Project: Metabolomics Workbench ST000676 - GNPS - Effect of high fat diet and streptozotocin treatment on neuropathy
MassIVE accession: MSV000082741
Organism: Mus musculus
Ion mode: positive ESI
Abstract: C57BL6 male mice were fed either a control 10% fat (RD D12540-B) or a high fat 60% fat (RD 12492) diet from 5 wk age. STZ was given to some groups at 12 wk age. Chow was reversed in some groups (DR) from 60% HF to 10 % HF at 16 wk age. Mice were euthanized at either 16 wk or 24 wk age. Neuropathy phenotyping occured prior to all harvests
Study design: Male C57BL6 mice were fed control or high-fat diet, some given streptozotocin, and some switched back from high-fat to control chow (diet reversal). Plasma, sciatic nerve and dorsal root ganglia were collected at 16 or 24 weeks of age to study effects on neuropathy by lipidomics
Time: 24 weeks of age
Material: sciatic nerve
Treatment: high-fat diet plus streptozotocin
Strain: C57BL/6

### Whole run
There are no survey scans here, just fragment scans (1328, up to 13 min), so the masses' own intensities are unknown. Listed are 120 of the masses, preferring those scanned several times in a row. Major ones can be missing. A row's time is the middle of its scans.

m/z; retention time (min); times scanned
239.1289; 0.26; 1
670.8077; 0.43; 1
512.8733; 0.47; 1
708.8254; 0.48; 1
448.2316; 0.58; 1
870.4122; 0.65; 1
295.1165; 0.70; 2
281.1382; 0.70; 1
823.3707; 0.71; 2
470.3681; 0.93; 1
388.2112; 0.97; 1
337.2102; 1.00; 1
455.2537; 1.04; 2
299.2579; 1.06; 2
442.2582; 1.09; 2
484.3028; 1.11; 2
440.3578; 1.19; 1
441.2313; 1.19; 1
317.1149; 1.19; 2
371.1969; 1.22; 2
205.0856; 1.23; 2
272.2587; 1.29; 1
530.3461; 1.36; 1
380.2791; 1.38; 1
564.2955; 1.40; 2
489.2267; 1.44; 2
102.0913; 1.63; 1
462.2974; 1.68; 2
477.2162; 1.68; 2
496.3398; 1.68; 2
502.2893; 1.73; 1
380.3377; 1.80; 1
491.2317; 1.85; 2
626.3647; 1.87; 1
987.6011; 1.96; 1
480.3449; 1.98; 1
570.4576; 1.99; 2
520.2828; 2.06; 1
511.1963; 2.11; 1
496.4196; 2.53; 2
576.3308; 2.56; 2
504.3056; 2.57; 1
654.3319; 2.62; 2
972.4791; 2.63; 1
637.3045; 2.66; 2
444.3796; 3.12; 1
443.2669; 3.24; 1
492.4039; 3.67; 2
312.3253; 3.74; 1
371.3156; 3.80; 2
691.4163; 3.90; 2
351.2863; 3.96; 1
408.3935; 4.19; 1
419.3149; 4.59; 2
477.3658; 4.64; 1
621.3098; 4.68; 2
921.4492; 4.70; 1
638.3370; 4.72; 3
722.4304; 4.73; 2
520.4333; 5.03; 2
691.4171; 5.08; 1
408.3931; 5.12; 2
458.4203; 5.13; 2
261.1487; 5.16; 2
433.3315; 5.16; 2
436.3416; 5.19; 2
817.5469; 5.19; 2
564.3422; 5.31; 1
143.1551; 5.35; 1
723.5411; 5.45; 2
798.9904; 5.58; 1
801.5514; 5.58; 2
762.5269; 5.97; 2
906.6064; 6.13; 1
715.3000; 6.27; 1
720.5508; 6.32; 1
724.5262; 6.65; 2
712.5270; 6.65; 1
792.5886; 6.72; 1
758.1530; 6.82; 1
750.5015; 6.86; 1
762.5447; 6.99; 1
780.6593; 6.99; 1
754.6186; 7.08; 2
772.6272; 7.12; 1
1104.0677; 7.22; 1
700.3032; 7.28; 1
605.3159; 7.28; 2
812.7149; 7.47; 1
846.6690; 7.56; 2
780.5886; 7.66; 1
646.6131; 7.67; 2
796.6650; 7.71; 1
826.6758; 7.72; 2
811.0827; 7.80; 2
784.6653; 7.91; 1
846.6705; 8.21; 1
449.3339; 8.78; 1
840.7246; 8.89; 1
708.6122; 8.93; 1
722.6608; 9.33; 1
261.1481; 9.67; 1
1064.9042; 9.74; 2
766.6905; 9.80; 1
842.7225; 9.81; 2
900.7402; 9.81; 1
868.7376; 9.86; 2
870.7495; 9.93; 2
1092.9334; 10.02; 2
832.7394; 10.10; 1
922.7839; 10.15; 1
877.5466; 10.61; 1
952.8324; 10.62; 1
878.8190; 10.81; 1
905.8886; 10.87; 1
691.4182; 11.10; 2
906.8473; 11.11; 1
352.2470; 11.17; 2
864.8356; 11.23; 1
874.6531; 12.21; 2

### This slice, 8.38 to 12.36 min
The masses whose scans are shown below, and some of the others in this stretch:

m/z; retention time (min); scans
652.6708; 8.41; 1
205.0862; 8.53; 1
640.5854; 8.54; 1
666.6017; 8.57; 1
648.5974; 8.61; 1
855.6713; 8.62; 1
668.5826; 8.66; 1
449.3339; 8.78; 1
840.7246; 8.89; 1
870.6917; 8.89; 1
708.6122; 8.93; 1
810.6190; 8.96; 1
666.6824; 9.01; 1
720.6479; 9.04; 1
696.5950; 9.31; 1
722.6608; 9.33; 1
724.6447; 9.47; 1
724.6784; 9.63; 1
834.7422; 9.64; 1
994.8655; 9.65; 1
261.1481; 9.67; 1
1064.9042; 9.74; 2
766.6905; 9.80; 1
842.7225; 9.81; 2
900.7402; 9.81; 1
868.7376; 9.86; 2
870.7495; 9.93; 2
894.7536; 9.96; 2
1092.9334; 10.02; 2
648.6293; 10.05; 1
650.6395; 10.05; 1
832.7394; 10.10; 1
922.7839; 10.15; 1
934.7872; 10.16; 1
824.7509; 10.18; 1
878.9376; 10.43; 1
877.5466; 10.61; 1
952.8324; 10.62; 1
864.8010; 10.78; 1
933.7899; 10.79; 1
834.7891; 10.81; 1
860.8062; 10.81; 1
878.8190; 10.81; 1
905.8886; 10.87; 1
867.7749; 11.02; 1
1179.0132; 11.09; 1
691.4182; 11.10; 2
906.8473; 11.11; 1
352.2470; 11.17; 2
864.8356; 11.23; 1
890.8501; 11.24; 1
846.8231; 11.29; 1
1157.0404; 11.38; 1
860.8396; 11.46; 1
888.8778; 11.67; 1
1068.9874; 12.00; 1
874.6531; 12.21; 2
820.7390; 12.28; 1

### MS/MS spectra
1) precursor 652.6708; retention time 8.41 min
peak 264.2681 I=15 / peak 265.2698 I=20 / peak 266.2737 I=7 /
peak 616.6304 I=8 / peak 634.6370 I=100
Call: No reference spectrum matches. Ranked ion formulas (unconfirmed): C46H86N+ 0.12.

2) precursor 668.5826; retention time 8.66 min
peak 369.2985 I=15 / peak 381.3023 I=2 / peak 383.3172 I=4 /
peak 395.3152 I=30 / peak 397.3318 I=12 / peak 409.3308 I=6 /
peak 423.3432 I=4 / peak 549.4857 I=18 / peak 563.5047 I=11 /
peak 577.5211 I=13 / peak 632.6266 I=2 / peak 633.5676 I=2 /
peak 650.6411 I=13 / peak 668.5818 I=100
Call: Ion formula C40H78NO6+; adduct and structure open. Class: Glycerolipids.
Annotated peaks: 369.2985: C22H41O4+; 383.3172: C23H43O4+; 395.3152: C24H43O4+; 397.3318: C24H45O4+; 409.3308: C25H45O4+; 549.4857: C35H65O4+ loss of C5H13NO2; 563.5047: C36H67O4+ loss of C4H11NO2; 668.5818: precursor

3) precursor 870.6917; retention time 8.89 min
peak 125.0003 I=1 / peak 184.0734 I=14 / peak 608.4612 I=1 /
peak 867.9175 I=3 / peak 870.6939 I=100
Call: Lipid PC 42:2 (C50H96NO8P, [M+H]+); chains and positions are not fixed.
Annotated peaks: 125.0003: C2H6O4P+; 184.0734: C5H15NO4P+; 608.4612: C32H67NO7P+; 870.6939: precursor

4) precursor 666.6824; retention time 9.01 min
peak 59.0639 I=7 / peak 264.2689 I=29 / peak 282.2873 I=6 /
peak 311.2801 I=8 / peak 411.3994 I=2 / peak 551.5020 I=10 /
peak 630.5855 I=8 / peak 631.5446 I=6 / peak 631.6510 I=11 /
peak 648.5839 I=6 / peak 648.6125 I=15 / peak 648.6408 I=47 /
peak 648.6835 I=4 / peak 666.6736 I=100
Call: Likely inorganic or metal-containing ion. This scan alone may not settle the call.

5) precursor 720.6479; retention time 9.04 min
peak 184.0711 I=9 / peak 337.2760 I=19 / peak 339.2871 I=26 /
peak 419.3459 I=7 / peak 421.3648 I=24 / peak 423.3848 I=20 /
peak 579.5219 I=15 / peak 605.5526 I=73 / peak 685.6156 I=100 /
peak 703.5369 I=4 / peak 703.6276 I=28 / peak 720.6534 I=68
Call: Ion formula C45H86NO5+; adduct and structure open. Class: Glycerolipids.
Annotated peaks: 337.2760: C24H35N+•; 339.2871: C21H39O3+; 421.3648: C27H49O3+; 423.3848: C27H51O3+; 685.6156: C45H81O4+ loss of H2O + NH3; 720.6534: precursor

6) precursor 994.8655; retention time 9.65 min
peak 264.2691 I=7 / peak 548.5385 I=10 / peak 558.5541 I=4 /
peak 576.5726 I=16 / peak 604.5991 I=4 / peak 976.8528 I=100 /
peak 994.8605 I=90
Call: Ion C60H116NO9+, likely [M+H]+ of C60H115NO9; structure open.
Annotated peaks: 264.2691: C18H34N+; 548.5385: C36H70NO2+; 576.5726: C38H74NO2+; 604.5991: C40H78NO2+; 976.8528: C60H114NO8+ loss of H2O; 994.8605: precursor
Candidates for C60H115NO9 [M+H]+, with the chance of each: CCCCCCCCCCCCCC=CC(O)C(COC1OC(CO)C(O)C(O)C1OC(=O)CCCCCCCCCCCCCCC)NC(=O)CCCCCCCCCCCCCCCCCCC (in silico): 0.17; CCCCCCCCCCCCCC=CC(O)C(COC1OC(COC(=O)CCCCCCCCCCCCCCC)C(O)C(O)C1O)NC(=O)CCCCCCCCCCCCCCCCCCC (in silico): 0.04; something else: 0.79

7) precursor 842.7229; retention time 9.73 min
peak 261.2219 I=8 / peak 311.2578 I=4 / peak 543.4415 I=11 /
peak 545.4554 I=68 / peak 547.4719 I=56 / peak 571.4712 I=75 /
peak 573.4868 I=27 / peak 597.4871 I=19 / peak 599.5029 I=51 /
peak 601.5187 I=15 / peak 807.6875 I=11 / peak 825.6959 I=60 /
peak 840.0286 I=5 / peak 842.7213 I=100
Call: [M+NH4]+ of TG 50:5, C53H92O6 (rule-based lipid annotation). Sum composition; the individual chains are not resolved.
Annotated peaks: 261.2219: C18H29O+; 311.2578: C19H35O3+; 543.4415: C35H59O4+; 545.4554: C35H61O4+; 547.4719: C35H63O4+; 571.4712: C37H63O4+; 573.4868: C37H65O4+; 597.4871: C39H65O4+; 599.5029: C39H67O4+; 601.5187: C39H69O4+; 807.6875: C53H91O5+ loss of H2O + NH3; 825.6959: C53H93O6+ loss of NH3; 842.7213: precursor

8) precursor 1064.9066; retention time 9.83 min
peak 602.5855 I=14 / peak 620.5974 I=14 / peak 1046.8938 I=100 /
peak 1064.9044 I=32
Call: Ion C64H122NO10+, likely [M+H]+ of C64H121NO10; structure open. Class: Sphingolipids.
Annotated peaks: 602.5855: C40H76NO2+; 620.5974: C40H78NO3+; 1046.8938: C64H120NO9+ loss of H2O; 1064.9044: precursor
Candidates for C64H121NO10 [M+H]+, with the chance of each: CCCCCCC=CCCCCCCCCCC(=O)OC1C(OCC(NC(=O)C(O)CCCCCCCCCCCCCCCCCCCC)C(O)C=CCCCCCCCCCCCCC)OC(CO)C(O)C1O: 0.29; something else: 0.71

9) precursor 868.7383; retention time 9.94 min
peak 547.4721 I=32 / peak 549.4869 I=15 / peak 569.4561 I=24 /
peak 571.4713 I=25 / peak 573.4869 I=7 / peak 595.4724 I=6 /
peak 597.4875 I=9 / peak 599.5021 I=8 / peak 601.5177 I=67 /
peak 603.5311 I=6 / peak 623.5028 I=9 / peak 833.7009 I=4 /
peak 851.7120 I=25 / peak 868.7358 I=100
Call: triacylglycerol; TG 52:6; C55H94O6; [M+NH4]+.
Annotated peaks: 547.4721: C35H63O4+; 549.4869: C35H65O4+; 569.4561: C37H61O4+; 571.4713: C37H63O4+; 573.4869: C37H65O4+; 595.4724: C39H63O4+; 597.4875: C39H65O4+; 599.5021: C39H67O4+; 601.5177: C39H69O4+; 603.5311: C39H71O4+; 623.5028: C41H67O4+; 833.7009: C55H93O5+ loss of H2O + NH3; 851.7120: C55H95O6+ loss of NH3; 868.7358: precursor

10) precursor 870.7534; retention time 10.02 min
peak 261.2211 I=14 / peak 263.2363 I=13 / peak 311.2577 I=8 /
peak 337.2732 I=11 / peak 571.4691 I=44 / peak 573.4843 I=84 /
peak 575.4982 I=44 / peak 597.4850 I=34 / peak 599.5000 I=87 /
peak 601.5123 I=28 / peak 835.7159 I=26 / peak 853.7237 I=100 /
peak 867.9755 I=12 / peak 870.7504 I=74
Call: [M+NH4]+ of TG 52:5, C55H96O6 (rule-based lipid annotation). Sum composition; the individual chains are not resolved.
Annotated peaks: 261.2211: C18H29O+; 263.2363: C18H31O+; 311.2577: C19H35O3+; 337.2732: C21H37O3+; 571.4691: C37H63O4+; 573.4843: C37H65O4+; 597.4850: C39H65O4+; 599.5000: C39H67O4+; 835.7159: C55H95O5+ loss of H2O + NH3; 853.7237: C55H97O6+ loss of NH3; 870.7504: precursor

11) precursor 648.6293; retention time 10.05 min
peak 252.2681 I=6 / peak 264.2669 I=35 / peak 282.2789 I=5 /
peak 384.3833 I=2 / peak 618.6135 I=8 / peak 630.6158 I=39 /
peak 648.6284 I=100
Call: Lipid: Cer 18:1;O2/24:1 (C42H81NO3, [M+H]+).
Annotated peaks: 252.2681: C17H34N+; 264.2669: C18H34N+; 282.2789: C18H36NO+; 384.3833: C24H50NO2+; 630.6158: C42H80NO2+ loss of H2O; 648.6284: precursor

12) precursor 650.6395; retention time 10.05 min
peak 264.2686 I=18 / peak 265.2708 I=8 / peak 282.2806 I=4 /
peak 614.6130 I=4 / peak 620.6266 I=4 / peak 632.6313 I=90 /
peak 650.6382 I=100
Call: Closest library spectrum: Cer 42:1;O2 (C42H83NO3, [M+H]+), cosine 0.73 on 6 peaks; too weak to name it. No formula scored well. Mass differences fit H2O to 632.6313.

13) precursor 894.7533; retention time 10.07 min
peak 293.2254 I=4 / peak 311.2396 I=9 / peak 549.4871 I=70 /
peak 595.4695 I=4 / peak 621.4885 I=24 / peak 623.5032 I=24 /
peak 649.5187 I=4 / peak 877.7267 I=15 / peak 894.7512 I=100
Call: [M+NH4]+ of TG 54:7, C57H96O6 (rule-based lipid annotation).
Annotated peaks: 293.2254: C22H29+; 549.4871: C35H65O4+; 595.4695: C39H63O4+; 621.4885: C41H65O4+; 623.5032: C41H67O4+; 649.5187: C43H69O4+; 877.7267: C57H97O6+ loss of NH3; 894.7512: precursor

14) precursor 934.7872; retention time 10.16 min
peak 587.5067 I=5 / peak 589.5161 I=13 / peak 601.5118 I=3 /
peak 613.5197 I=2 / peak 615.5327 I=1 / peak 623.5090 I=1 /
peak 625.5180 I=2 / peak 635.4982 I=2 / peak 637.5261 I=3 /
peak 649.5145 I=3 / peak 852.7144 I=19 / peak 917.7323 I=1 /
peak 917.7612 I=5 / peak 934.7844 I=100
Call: Ion formula C60H104NO6+; adduct and structure open.
Annotated peaks: 589.5161: C38H69O4+; 613.5197: C40H69O4+; 615.5327: C40H71O4+; 625.5180: C41H69O4+; 637.5261: C38H71NO6+•; 649.5145: C43H69O4+; 852.7144: C55H96O6+•; 917.7612: C60H101O6+ loss of NH3; 934.7844: precursor

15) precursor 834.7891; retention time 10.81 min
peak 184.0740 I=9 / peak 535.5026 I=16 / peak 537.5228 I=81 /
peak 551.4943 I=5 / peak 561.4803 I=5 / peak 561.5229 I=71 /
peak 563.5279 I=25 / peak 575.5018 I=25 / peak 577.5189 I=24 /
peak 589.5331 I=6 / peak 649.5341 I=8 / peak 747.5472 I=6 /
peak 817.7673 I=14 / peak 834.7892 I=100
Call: Ion formula C53H104NO5+; adduct and structure open.
Annotated peaks: 537.5228: C35H69O3+; 561.5229: C37H69O3+; 577.5189: C37H69O4+; 817.7673: C53H101O5+ loss of NH3; 834.7892: precursor

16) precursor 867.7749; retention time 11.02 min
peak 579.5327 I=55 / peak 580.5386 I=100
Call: Ion formula probably C55H104NaO5+.

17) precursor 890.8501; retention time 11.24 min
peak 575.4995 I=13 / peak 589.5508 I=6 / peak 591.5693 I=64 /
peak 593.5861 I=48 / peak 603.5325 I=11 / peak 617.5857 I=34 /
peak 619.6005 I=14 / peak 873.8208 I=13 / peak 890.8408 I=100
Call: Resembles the [M+NH4]+ spectrum of TG 56:2 (m/z 932.8641); the precursor differs by -C2H2O. Ion C57H112NO5+, neutral C57H108O5. Treat the relationship as a lead only.
Annotated peaks: 589.5508: C39H73O3+; 591.5693: C39H75O3+; 593.5861: C39H77O3+; 617.5857: C41H77O3+

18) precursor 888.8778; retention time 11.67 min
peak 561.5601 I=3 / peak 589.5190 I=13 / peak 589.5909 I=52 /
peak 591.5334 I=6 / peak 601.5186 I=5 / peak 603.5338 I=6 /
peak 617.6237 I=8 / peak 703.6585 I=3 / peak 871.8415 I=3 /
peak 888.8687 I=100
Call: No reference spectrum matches. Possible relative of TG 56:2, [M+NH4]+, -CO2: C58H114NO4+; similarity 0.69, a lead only. No formula scored well.

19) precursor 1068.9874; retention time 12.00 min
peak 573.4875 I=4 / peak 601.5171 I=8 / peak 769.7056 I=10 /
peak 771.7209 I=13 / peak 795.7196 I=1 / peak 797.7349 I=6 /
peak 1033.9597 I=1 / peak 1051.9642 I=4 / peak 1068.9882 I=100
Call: Ion C69H130NO6+, likely [M+NH4]+ of C69H126O6; structure open.
Annotated peaks: 601.5171: C39H69O4+; 769.7056: C51H93O4+; 771.7209: C51H95O4+; 795.7196: C53H95O4+; 797.7349: C53H97O4+; 1051.9642: C69H127O6+ loss of NH3; 1068.9882: precursor

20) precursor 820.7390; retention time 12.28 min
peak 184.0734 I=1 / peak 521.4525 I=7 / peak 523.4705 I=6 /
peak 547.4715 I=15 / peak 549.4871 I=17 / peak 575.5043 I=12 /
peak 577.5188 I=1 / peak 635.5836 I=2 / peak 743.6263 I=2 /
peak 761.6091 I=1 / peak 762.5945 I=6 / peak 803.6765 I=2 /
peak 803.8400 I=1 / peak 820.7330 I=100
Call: Lipid: TG 48:2 (C51H94O6, [M+NH4]+).
Annotated peaks: 521.4525: C33H61O4+; 523.4705: C33H63O4+; 547.4715: C35H63O4+; 549.4871: C35H65O4+; 575.5043: C37H67O4+; 577.5188: C37H69O4+; 820.7330: precursor

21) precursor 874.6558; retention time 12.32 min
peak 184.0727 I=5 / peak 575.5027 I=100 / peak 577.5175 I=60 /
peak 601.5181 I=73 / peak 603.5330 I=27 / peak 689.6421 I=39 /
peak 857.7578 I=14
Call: Fragments are those of a phosphatidylserine. Mass fits PS 42:1, C48H92NO10P, as [M+H]+. Sum composition; the individual chains are not resolved.
Annotated peaks: 575.5027: C37H67O4+; 577.5175: C37H69O4+; 601.5181: C39H69O4+; 603.5330: C39H71O4+; 689.6421: C45H85O4+ loss of C3H8NO6P

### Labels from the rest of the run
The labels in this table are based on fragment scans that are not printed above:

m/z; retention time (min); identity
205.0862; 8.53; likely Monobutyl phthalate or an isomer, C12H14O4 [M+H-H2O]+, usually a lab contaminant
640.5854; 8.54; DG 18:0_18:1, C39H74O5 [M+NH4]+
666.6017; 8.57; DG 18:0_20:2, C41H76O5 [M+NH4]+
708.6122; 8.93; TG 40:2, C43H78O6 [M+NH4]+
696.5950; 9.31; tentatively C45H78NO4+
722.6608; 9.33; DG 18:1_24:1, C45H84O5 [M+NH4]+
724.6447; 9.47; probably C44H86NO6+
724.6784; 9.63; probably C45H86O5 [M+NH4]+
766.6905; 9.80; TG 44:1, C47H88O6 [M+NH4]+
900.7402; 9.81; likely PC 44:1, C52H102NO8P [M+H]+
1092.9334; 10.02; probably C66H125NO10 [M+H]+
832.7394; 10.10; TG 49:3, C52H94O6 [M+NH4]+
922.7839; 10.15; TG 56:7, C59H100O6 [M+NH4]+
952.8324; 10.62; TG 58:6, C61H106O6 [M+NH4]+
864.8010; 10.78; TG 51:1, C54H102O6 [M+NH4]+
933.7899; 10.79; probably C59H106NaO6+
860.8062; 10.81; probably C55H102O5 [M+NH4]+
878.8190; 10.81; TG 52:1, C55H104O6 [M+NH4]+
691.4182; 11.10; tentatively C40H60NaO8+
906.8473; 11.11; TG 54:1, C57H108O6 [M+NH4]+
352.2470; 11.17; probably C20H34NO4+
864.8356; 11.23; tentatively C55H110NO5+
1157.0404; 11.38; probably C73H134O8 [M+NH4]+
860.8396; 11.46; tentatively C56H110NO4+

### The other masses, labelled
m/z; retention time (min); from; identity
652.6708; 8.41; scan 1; not assigned
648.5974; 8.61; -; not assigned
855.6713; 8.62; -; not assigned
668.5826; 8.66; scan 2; C40H78NO6+
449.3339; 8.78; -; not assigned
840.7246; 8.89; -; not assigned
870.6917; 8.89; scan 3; PC 42:2, C50H96NO8P [M+H]+
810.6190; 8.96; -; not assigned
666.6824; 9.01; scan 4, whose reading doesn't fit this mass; not assigned
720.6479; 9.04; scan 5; C45H86NO5+
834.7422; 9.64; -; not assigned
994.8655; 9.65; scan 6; probably C60H115NO9 [M+H]+
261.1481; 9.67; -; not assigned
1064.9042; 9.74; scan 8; probably C64H121NO10 [M+H]+
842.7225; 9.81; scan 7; TG 50:5, C53H92O6 [M+NH4]+
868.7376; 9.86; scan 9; TG 52:6, C55H94O6 [M+NH4]+
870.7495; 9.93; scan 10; TG 52:5, C55H96O6 [M+NH4]+
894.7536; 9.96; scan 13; TG 54:7, C57H96O6 [M+NH4]+
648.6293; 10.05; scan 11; Cer 18:1;O2/24:1, C42H81NO3 [M+H]+
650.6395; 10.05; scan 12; not assigned
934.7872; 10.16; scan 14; C60H104NO6+
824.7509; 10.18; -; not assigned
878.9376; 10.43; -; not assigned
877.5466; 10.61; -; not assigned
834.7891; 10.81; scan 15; C53H104NO5+
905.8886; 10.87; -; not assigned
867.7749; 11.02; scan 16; tentatively C55H104NaO5+
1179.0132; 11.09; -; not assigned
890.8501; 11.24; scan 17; probably C57H108O5 [M+NH4]+
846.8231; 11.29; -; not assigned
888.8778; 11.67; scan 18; not assigned
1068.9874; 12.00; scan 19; probably C69H126O6 [M+NH4]+
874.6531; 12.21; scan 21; PS 42:1, C48H92NO10P [M+H]+
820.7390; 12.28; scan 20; TG 48:2, C51H94O6 [M+NH4]+